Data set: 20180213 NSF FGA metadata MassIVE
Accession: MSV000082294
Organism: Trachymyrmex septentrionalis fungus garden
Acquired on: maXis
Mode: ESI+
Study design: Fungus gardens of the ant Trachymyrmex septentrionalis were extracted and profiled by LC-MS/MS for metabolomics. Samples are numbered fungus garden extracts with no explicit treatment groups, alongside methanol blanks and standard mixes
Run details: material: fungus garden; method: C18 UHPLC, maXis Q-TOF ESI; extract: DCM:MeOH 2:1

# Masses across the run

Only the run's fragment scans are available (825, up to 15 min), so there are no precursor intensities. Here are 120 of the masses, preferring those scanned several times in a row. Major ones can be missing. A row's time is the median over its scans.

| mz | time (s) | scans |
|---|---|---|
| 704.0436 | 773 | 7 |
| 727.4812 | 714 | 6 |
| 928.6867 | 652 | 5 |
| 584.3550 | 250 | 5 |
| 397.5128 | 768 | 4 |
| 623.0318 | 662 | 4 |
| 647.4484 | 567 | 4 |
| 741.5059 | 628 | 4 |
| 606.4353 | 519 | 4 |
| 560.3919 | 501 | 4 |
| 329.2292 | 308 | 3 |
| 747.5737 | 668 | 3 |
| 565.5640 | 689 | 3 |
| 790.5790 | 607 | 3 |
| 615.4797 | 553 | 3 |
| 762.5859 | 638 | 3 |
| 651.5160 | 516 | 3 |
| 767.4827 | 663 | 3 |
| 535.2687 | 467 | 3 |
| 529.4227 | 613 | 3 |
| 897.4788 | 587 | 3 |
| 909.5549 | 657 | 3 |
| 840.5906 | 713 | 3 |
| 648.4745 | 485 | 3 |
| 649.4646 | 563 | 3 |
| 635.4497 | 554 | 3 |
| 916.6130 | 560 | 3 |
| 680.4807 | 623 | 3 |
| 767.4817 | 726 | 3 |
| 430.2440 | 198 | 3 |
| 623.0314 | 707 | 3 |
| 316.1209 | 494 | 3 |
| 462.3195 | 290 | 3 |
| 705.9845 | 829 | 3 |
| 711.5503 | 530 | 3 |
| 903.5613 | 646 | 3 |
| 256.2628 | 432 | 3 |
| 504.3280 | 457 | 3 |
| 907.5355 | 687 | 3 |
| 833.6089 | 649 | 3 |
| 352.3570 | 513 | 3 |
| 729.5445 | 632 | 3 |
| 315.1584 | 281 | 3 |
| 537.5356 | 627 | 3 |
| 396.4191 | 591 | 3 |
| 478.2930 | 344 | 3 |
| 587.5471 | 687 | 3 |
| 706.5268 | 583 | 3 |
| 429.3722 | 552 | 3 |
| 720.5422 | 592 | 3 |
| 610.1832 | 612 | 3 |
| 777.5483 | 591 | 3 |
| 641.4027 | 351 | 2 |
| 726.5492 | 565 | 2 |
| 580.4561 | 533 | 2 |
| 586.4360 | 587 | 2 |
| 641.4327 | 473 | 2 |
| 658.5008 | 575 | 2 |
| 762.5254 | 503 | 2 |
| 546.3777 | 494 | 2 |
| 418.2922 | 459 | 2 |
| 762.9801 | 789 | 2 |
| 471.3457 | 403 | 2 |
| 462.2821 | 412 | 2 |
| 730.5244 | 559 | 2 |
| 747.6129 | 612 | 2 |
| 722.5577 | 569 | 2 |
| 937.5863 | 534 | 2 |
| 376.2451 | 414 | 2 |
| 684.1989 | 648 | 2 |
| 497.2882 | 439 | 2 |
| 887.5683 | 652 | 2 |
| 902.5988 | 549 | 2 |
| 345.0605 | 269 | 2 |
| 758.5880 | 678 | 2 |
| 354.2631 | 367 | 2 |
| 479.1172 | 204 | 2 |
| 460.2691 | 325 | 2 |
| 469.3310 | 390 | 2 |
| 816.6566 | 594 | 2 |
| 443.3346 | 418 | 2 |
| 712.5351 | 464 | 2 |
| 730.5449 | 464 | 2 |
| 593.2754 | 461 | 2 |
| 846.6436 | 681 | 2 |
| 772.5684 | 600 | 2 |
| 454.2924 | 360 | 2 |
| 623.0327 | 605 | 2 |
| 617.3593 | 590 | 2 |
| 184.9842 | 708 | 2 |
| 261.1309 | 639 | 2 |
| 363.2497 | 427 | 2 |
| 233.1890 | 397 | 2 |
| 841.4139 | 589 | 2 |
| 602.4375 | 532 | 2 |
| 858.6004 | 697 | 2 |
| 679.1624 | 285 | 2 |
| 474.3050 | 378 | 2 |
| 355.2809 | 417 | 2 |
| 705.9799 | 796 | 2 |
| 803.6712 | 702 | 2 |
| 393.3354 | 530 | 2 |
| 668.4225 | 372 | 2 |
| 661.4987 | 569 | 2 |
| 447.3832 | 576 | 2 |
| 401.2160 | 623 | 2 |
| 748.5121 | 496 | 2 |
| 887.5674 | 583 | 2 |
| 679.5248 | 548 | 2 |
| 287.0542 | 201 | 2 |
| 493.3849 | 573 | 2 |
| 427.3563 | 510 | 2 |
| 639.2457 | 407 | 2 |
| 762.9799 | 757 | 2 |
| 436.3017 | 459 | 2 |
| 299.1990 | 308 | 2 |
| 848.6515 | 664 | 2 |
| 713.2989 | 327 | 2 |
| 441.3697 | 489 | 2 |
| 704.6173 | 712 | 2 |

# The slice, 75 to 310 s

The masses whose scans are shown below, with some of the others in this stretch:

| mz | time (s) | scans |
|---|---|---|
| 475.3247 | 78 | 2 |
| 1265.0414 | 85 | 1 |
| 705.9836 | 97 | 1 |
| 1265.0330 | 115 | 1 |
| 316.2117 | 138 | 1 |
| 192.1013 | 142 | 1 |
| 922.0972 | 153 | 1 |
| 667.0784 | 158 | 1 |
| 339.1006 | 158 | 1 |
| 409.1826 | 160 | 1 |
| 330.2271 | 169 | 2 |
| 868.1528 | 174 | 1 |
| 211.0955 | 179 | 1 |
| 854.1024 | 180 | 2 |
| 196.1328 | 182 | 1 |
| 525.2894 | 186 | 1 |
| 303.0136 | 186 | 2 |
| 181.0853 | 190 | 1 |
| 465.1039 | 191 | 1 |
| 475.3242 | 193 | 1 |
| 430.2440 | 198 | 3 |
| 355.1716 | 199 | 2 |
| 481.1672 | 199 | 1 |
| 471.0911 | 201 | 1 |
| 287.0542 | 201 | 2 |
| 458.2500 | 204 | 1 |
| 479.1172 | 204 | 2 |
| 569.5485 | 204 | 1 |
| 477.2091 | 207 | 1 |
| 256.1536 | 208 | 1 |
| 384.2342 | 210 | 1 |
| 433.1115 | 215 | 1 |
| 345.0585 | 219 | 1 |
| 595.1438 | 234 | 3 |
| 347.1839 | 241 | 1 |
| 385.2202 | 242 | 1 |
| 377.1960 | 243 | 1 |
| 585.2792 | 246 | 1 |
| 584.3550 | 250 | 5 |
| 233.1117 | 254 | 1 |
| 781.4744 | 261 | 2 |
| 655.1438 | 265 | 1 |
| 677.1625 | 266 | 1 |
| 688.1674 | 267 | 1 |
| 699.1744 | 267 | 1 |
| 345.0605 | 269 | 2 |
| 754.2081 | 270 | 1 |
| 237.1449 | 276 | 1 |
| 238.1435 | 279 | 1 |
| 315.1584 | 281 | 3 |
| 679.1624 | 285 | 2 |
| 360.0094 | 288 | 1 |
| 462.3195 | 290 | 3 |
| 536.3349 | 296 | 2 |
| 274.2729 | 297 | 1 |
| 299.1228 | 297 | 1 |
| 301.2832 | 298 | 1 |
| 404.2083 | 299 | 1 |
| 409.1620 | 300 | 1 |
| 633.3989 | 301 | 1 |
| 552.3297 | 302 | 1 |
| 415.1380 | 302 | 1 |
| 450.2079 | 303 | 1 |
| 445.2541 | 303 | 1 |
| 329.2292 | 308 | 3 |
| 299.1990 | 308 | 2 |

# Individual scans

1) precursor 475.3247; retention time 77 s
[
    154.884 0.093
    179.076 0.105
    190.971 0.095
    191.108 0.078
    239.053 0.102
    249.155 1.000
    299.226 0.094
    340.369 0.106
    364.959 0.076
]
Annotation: Ion formula probably C24H44N4NaO4+. Another ion of the same compound would help confirm this.
Assigned peaks:
- 179.076: C4H11N4O4+

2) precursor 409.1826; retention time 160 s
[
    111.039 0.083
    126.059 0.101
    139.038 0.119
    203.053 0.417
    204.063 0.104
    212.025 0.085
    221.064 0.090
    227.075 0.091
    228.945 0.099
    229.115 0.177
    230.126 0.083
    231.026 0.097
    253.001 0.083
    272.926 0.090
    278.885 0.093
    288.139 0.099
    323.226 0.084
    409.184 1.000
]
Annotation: C19H30NaO8+; most likely C19H30O8 as [M+Na]+. No structure assigned.

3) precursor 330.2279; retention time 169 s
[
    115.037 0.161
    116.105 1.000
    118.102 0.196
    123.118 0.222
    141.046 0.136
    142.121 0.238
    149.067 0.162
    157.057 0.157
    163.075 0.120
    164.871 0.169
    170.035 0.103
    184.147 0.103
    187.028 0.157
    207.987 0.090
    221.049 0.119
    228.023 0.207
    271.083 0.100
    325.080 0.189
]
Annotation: Ion formula probably C17H32NO5+. A better scan would help confirm this.

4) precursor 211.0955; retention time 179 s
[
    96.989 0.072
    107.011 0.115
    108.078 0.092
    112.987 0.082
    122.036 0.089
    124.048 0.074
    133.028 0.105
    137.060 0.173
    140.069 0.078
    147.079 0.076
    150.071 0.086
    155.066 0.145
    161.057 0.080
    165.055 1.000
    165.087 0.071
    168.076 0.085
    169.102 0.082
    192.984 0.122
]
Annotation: C11H15O4+; most likely C11H14O4 as [M+H]+. No structure assigned.
Assigned peaks:
- 112.987: C4HO4+ loss of C7H14
- 133.028: C8H5O2+
- 137.060: C8H9O2+ loss of C3H6O2
- 147.079: C10H11O+ loss of CH2O2 + H2O
- 165.055: C9H9O3+ loss of C2H6O

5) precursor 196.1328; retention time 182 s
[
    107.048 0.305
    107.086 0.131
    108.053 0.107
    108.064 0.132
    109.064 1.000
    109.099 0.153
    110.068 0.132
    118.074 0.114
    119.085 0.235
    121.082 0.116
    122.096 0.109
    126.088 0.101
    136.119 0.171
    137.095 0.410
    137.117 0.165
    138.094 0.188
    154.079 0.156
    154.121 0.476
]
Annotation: The ion is C11H18NO2+.
Assigned peaks:
- 107.048: C7H7O+ loss of C4H11NO
- 107.086: C8H11+ loss of C3H7NO2
- 109.064: C7H9O+ loss of C4H9NO
- 119.085: C9H11+ loss of C2H7NO2
- 122.096: C8H12N+ loss of C3H6O2
- 137.095: C9H13O+ loss of C2H5NO
- 154.121: C9H16NO+ loss of C2H2O

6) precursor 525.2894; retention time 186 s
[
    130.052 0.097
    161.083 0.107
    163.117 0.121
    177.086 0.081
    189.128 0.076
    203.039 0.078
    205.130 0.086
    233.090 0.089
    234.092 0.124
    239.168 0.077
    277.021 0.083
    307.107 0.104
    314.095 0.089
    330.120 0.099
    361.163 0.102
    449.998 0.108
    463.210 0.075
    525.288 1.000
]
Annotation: Ion formula probably C22H46NaO12+. Another ion of the same compound would help confirm this.

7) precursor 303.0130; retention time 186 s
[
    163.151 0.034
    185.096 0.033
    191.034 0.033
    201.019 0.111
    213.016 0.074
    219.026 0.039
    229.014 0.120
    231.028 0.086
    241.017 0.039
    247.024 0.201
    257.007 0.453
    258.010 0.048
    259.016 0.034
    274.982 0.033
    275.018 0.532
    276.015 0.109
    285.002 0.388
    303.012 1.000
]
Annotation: [M+H]+ of C14H6O8. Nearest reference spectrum Ellagic acid, O=c1oc2c(O)c(O)cc3c(=O)oc4c(O)c(O)cc1c4c23; the fit is partial, so an isomer is as likely. Compound class: Tannins.
Assigned peaks:
- 231.028: C12H7O5+ loss of C2O3
- 247.024: C12H7O6+ loss of C2O2
- 275.018: C13H7O7+ loss of CO
- 303.012: C14H7O8+ precursor

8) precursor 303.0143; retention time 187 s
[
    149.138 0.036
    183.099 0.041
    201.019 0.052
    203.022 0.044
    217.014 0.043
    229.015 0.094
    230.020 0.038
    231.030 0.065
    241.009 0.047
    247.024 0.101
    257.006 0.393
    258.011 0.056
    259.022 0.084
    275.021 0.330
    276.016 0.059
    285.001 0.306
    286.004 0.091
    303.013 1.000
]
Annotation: [M+H]+ of C14H6O8; a weak lead is Ellagic acid, O=c1oc2c(O)c(O)cc3c(=O)oc4c(O)c(O)cc1c4c23 or something close to it. A better scan would help confirm this.
Ranked candidates for C14H6O8 [M+H]+:
- Ellagic acid, O=c1oc2c(O)c(O)cc3c(=O)oc4c(O)c(O)cc1c4c23: 31%
- O=c1c(O)cc2c(O)oc3c(=O)cc(O)c4c(O)oc1c2c43: 3%
- something else: 66%
Assigned peaks:
- 231.030: C12H7O5+ loss of C2O3
- 247.024: C12H7O6+ loss of C2O2
- 259.022: C13H7O6+ loss of CO2
- 303.013: C14H7O8+ precursor

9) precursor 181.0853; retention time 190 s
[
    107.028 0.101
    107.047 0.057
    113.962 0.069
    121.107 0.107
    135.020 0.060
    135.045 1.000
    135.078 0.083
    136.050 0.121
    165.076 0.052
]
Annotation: C10H13O3+; most likely C10H12O3 as [M+H]+. No structure assigned.
Ranked candidates for C10H12O3 [M+H]+:
- Ethyl 2-methoxybenzoate, CCOC(=O)c1ccccc1OC: 11%
- 3-(3H-1,2-benzodioxol-5-yl)propan-1-ol, OCCCc1ccc2c(c1)COO2: 4%
- something else: 85%
Assigned peaks:
- 135.045: C8H7O2+ loss of C2H6O

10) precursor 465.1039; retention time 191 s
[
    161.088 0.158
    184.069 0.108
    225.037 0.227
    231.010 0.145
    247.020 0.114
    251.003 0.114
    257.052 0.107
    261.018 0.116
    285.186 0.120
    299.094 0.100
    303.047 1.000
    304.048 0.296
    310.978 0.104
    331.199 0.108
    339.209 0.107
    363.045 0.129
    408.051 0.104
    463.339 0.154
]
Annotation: Ion formula probably C21H21O12+. Much of the strong signal is not assigned to this ion.

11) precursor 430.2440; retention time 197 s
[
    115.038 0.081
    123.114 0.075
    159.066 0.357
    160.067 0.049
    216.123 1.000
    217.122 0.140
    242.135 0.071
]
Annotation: Likely COC(=O)CCC(=O)OCCN1C(C)(C)CC(OC(=O)CCC(=O)OC)CC1(C)C (C21H35NO8, [M+H]+). Class: Carboxylic acids and derivatives.
Ranked candidates for C21H35NO8 [M+H]+:
- COC(=O)CCC(=O)OCCN1C(C)(C)CC(OC(=O)CCC(=O)OC)CC1(C)C: 76%
- something else: 24%
Assigned peaks:
- 115.038: C5H7O3+ (*C(=O)CCC(=O)OC)
- 159.066: C7H11O4+ (*CCOC(=O)CCC(=O)OC)
- 216.123: C10H18NO4+
- 217.122: C14H17O2+

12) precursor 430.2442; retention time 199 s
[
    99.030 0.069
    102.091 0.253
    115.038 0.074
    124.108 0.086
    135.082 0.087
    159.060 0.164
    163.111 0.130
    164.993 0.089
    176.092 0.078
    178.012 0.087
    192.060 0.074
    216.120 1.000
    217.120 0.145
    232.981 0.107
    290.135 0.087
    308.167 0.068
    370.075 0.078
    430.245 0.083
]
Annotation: The ion is C21H36NO8+. A better scan would help confirm this. Much of the strong signal is not assigned to this ion.

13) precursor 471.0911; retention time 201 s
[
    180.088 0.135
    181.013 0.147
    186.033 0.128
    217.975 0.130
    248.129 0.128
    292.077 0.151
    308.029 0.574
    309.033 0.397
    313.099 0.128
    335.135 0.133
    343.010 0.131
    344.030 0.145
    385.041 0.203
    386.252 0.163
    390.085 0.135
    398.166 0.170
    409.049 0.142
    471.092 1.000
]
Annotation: Ion formula probably C21H20NaO11+. Another ion of the same compound would help confirm this.

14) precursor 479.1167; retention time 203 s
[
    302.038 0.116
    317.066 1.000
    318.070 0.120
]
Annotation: The ion is C22H23O12+. Class: Flavonoids. A better scan would help confirm this.
Assigned peaks:
- 317.066: C16H13O7+ loss of C6H10O5

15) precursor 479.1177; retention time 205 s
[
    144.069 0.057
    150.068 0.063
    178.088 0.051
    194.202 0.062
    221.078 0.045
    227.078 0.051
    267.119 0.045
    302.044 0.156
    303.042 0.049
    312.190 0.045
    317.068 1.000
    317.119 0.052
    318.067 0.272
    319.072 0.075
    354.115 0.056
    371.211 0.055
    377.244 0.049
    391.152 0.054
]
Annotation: The ion is C22H23O12+. Class: Flavonoids.
Assigned peaks:
- 317.068: C16H13O7+ loss of C6H10O5

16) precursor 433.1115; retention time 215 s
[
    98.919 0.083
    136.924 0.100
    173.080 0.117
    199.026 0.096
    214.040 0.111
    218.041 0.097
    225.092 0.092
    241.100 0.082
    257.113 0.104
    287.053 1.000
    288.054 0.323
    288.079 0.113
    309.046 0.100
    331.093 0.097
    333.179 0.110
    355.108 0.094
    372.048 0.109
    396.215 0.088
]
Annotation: The ion is C21H21O10+. Class: Flavonoids.
Assigned peaks:
- 173.080: C8H13O4+
- 225.092: C15H13O2+
- 241.100: C19H13+
- 287.053: C15H11O6+ loss of C6H10O4

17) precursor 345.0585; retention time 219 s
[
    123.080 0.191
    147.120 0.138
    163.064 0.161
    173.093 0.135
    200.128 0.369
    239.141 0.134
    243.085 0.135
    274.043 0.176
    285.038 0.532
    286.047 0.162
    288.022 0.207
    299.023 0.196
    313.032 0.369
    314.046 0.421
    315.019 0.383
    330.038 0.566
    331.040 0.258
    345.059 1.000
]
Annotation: Ion formula probably C17H13O8+. Much of the strong signal is not assigned to this ion.

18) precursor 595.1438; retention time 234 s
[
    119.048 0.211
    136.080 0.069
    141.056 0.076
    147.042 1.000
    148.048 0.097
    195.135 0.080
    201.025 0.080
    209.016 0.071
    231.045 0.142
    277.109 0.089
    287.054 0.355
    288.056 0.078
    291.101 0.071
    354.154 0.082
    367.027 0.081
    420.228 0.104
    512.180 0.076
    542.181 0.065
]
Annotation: The ion is C30H27O13+.
Assigned peaks:
- 119.048: C8H7O+
- 147.042: C9H7O2+
- 287.054: C15H11O6+
- 291.101: C19H15O3+
- 367.027: C15H11O11+

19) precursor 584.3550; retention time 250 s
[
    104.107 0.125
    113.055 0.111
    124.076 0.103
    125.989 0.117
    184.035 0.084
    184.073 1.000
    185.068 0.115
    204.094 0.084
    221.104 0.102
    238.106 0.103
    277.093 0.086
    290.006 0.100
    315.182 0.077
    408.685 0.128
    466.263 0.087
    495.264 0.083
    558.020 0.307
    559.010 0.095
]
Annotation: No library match. No confident formula. By mass alone: 124.076 C7H10NO+, 104.107 C5H14NO+.

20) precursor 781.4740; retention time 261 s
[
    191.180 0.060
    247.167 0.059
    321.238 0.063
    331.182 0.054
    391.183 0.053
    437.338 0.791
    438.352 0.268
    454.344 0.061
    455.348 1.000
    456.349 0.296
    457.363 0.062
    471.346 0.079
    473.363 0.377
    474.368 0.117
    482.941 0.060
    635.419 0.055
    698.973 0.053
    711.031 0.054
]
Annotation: C42H69O13+; most likely C42H68O13 as [M+H]+. No structure assigned.
Ranked candidates for C42H68O13 [M+H]+:
- CC1OC(OC2C(CO)OC(OC3CCC4(C)C(CCC5(C)C4C=CC46OCC7(CCC(C)(C)CC74)C(O)CC56C)C3(C)CO)C(O)C2O)C(O)C(O)C1O: 4%
- CC1OC(OCC2OC(OC3CCC4(C)C(CCC5(C)C4CC=C4C6CC(C)(C)CCC6(C(=O)O)CCC45C)C3(C)CO)C(O)C(O)C2O)C(O)C(O)C1O: 4%
- Saikosaponin A, CC1OC(OC2CCC3(C)C(CCC4(C)C3C=CC35OCC6(CCC(C)(C)CC63)C(O)CC45C)C2(C)CO)C(O)C(OC2OC(CO)C(O)C(O)C2O)C1O: 4%
- something else: 88%
Assigned peaks:
- 191.180: C14H23+
- 247.167: C16H23O2+
- 391.183: C14H31O12+
- 437.338: C30H45O2+
- 455.348: C30H47O3+
- 457.363: C30H49O3+
- 471.346: C30H47O4+
- 473.363: C30H49O4+
- 635.419: C36H59O9+ loss of C6H10O4

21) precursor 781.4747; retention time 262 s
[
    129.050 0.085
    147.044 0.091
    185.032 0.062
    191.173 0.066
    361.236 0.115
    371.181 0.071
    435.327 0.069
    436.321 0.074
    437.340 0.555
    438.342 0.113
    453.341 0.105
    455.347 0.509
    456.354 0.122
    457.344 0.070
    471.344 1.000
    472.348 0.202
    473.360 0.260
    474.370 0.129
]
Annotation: C42H69O13+; most likely C42H68O13 as [M+H]+. No structure assigned.
Assigned peaks:
- 147.044: C9H7O2+
- 361.236: C22H33O4+
- 371.181: C29H23+
- 437.340: C30H45O2+
- 453.341: C23H49O8+
- 471.344: C30H47O4+
- 473.360: C30H49O4+

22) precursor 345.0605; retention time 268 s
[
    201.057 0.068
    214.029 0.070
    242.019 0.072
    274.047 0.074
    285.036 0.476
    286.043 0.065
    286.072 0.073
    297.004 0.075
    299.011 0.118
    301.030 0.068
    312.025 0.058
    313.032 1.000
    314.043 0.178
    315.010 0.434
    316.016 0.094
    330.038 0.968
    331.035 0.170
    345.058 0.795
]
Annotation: The ion is C17H13O8+. A better scan would help confirm this.
Assigned peaks:
- 313.032: C16H9O7+ loss of CH4O
- 345.058: C17H13O8+ precursor

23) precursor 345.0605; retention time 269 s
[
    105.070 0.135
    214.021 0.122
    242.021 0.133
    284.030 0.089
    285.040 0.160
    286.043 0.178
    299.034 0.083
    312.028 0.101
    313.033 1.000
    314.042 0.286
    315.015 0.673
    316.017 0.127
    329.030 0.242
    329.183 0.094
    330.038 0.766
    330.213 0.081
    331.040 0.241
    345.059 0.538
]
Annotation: The ion is C17H13O8+.
Assigned peaks:
- 285.040: C15H9O6+ loss of C2H4O2
- 313.033: C16H9O7+ loss of CH4O
- 329.030: C16H9O8+ loss of CH4
- 345.059: C17H13O8+ precursor

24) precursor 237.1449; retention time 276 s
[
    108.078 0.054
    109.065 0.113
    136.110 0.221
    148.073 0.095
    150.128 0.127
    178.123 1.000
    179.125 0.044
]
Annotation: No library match. No confident formula.

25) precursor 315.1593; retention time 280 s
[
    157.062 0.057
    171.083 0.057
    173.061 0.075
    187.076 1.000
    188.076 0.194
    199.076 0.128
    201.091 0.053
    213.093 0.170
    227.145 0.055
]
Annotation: [M+H]+ of C19H22O4; best candidate, uncertain: CC(=O)c1ccc2c(c1)C(=O)CC1C(C)(C(=O)O)CCCC21C. Class: Prenol lipids.
Ranked candidates for C19H22O4 [M+H]+:
- CC(=O)c1ccc2c(c1)C(=O)CC1C(C)(C(=O)O)CCCC21C: 57%
- something else: 43%
Assigned peaks:
- 173.061: C11H9O2+ loss of C8H14O2
- 187.076: C12H11O2+ loss of C7H12O2
- 199.076: C13H11O2+ loss of C6H12O2
- 201.091: C13H13O2+ loss of C6H10O2

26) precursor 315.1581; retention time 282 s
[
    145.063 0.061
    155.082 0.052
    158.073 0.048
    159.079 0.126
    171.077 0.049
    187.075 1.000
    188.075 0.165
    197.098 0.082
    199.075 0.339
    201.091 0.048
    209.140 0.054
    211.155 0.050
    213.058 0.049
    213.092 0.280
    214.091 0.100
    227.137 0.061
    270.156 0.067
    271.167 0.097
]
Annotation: [M+H]+ of C19H22O4; best candidate, uncertain: CC(=O)c1ccc2c(c1)C(=O)CC1C(C)(C(=O)O)CCCC21C. Class: Prenol lipids.
Ranked candidates for C19H22O4 [M+H]+:
- CC(=O)c1ccc2c(c1)C(=O)CC1C(C)(C(=O)O)CCCC21C: 55%
- something else: 45%
Assigned peaks:
- 145.063: C10H9O+ loss of C9H14O3
- 159.079: C11H11O+ loss of C8H12O3
- 187.075: C12H11O2+ loss of C7H12O2
- 199.075: C13H11O2+ loss of C6H12O2
- 201.091: C13H13O2+ loss of C6H10O2
- 213.092: C14H13O2+ loss of C5H10O2
- 271.167: C18H23O2+ loss of CO2

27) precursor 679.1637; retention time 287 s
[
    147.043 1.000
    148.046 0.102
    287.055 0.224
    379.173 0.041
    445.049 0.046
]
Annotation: Ion formula probably C34H31O15+.
Assigned peaks:
- 147.043: C9H7O2+
- 287.055: C15H11O6+

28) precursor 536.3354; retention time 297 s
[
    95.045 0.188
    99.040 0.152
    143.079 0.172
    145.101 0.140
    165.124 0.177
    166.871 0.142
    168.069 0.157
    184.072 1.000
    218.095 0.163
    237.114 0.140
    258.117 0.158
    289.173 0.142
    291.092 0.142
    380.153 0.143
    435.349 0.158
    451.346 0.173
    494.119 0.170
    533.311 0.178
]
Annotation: Ion formula probably C26H51NO8P+.

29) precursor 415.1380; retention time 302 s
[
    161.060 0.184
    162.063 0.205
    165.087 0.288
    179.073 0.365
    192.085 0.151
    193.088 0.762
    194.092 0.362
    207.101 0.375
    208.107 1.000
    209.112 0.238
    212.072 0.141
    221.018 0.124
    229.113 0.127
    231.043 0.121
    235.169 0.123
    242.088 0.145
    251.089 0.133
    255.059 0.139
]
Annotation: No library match. No confident formula.

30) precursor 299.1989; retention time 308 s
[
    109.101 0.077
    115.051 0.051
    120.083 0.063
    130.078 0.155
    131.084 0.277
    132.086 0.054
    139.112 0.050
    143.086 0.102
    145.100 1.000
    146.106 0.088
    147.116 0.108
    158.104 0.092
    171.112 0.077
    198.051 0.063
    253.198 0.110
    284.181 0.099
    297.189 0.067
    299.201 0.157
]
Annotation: Ion formula probably C20H27O2+.
Assigned peaks:
- 109.101: C8H13+ loss of C12H14O2
- 139.112: C9H15O+ loss of C11H12O
- 143.086: C11H11+ loss of C9H16O2
- 145.100: C11H13+ loss of C9H14O2
- 147.116: C11H15+ loss of C9H12O2
- 299.201: C20H27O2+ precursor

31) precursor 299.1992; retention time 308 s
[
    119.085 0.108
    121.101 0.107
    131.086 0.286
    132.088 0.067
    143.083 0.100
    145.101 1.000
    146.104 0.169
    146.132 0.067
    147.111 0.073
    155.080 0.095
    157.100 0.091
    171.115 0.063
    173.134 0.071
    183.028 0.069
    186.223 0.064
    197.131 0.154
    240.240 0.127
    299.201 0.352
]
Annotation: The ion is C20H27O2+.
Assigned peaks:
- 119.085: C9H11+ loss of C11H16O2
- 121.101: C9H13+ loss of C11H14O2
- 131.086: C10H11+ loss of C10H16O2
- 145.101: C11H13+ loss of C9H14O2
- 157.100: C12H13+ loss of C8H14O2
- 197.131: C15H17+ loss of C5H10O2
- 299.201: C20H27O2+ precursor

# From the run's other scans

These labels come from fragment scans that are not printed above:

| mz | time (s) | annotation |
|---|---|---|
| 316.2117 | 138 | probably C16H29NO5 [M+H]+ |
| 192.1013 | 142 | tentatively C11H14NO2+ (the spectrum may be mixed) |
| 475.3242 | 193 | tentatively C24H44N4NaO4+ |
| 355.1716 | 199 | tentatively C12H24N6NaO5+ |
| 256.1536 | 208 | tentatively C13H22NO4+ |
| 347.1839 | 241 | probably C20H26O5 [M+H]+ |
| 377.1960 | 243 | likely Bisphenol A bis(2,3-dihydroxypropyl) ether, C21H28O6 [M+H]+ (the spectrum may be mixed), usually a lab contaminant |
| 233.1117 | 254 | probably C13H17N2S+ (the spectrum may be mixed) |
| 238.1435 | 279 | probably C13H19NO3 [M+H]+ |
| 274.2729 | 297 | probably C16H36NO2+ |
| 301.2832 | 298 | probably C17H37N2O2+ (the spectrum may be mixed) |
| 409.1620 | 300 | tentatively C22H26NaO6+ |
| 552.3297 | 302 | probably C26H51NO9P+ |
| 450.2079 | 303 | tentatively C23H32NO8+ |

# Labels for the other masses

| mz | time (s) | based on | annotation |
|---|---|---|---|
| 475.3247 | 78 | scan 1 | tentatively C24H44N4NaO4+ |
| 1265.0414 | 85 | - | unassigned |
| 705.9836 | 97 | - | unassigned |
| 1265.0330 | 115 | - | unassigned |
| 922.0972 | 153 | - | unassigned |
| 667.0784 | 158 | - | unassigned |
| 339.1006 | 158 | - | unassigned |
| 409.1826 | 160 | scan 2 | probably C19H30O8 [M+Na]+ |
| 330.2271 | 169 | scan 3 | tentatively C17H32NO5+ |
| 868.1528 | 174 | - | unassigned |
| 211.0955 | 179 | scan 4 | probably C11H14O4 [M+H]+ |
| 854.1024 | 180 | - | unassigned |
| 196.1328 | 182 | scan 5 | C11H18NO2+ |
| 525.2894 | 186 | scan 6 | tentatively C22H46NaO12+ |
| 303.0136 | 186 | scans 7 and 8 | tentatively Ellagic acid or an isomer, C14H6O8 [M+H]+ |
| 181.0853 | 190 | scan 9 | probably C10H12O3 [M+H]+ |
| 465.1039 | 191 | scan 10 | tentatively C21H21O12+ (the spectrum may be mixed) |
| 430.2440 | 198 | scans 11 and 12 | likely COC(=O)CCC(=O)OCCN1C(C)(C)CC(OC(=O)CCC(=O)OC)CC1(C)C, C21H35NO8 [M+H]+, usually a lab contaminant |
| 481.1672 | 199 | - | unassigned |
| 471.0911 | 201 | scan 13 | tentatively C21H20NaO11+ |
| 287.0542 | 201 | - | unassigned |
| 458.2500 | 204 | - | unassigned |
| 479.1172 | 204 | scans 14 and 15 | probably C22H23O12+ |
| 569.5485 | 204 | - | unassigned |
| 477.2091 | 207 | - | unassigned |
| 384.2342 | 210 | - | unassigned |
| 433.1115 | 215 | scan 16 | C21H21O10+ |
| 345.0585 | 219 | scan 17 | tentatively C17H13O8+ (the spectrum may be mixed) |
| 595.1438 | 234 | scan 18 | C30H27O13+ |
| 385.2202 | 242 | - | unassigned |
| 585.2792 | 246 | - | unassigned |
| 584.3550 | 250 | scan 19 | unassigned |
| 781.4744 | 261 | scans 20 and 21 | probably C42H68O13 [M+H]+ |
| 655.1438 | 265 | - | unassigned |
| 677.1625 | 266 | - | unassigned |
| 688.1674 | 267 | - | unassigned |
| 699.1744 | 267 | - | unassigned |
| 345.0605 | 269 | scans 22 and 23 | probably C17H13O8+ |
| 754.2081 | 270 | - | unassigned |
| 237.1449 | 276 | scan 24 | unassigned |
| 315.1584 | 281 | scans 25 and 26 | tentatively CC(=O)c1ccc2c(c1)C(=O)CC1C(C)(C(=O)O)CCCC21C, C19H22O4 [M+H]+ |
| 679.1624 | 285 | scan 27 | tentatively C34H31O15+ |
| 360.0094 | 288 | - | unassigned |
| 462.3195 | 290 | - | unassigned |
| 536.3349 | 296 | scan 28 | tentatively C26H51NO8P+ |
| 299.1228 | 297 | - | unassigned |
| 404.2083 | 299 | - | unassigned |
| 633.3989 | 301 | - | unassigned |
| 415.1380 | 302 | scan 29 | unassigned |
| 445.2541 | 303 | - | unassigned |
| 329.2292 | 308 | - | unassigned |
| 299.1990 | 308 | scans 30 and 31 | tentatively C20H27O2+ |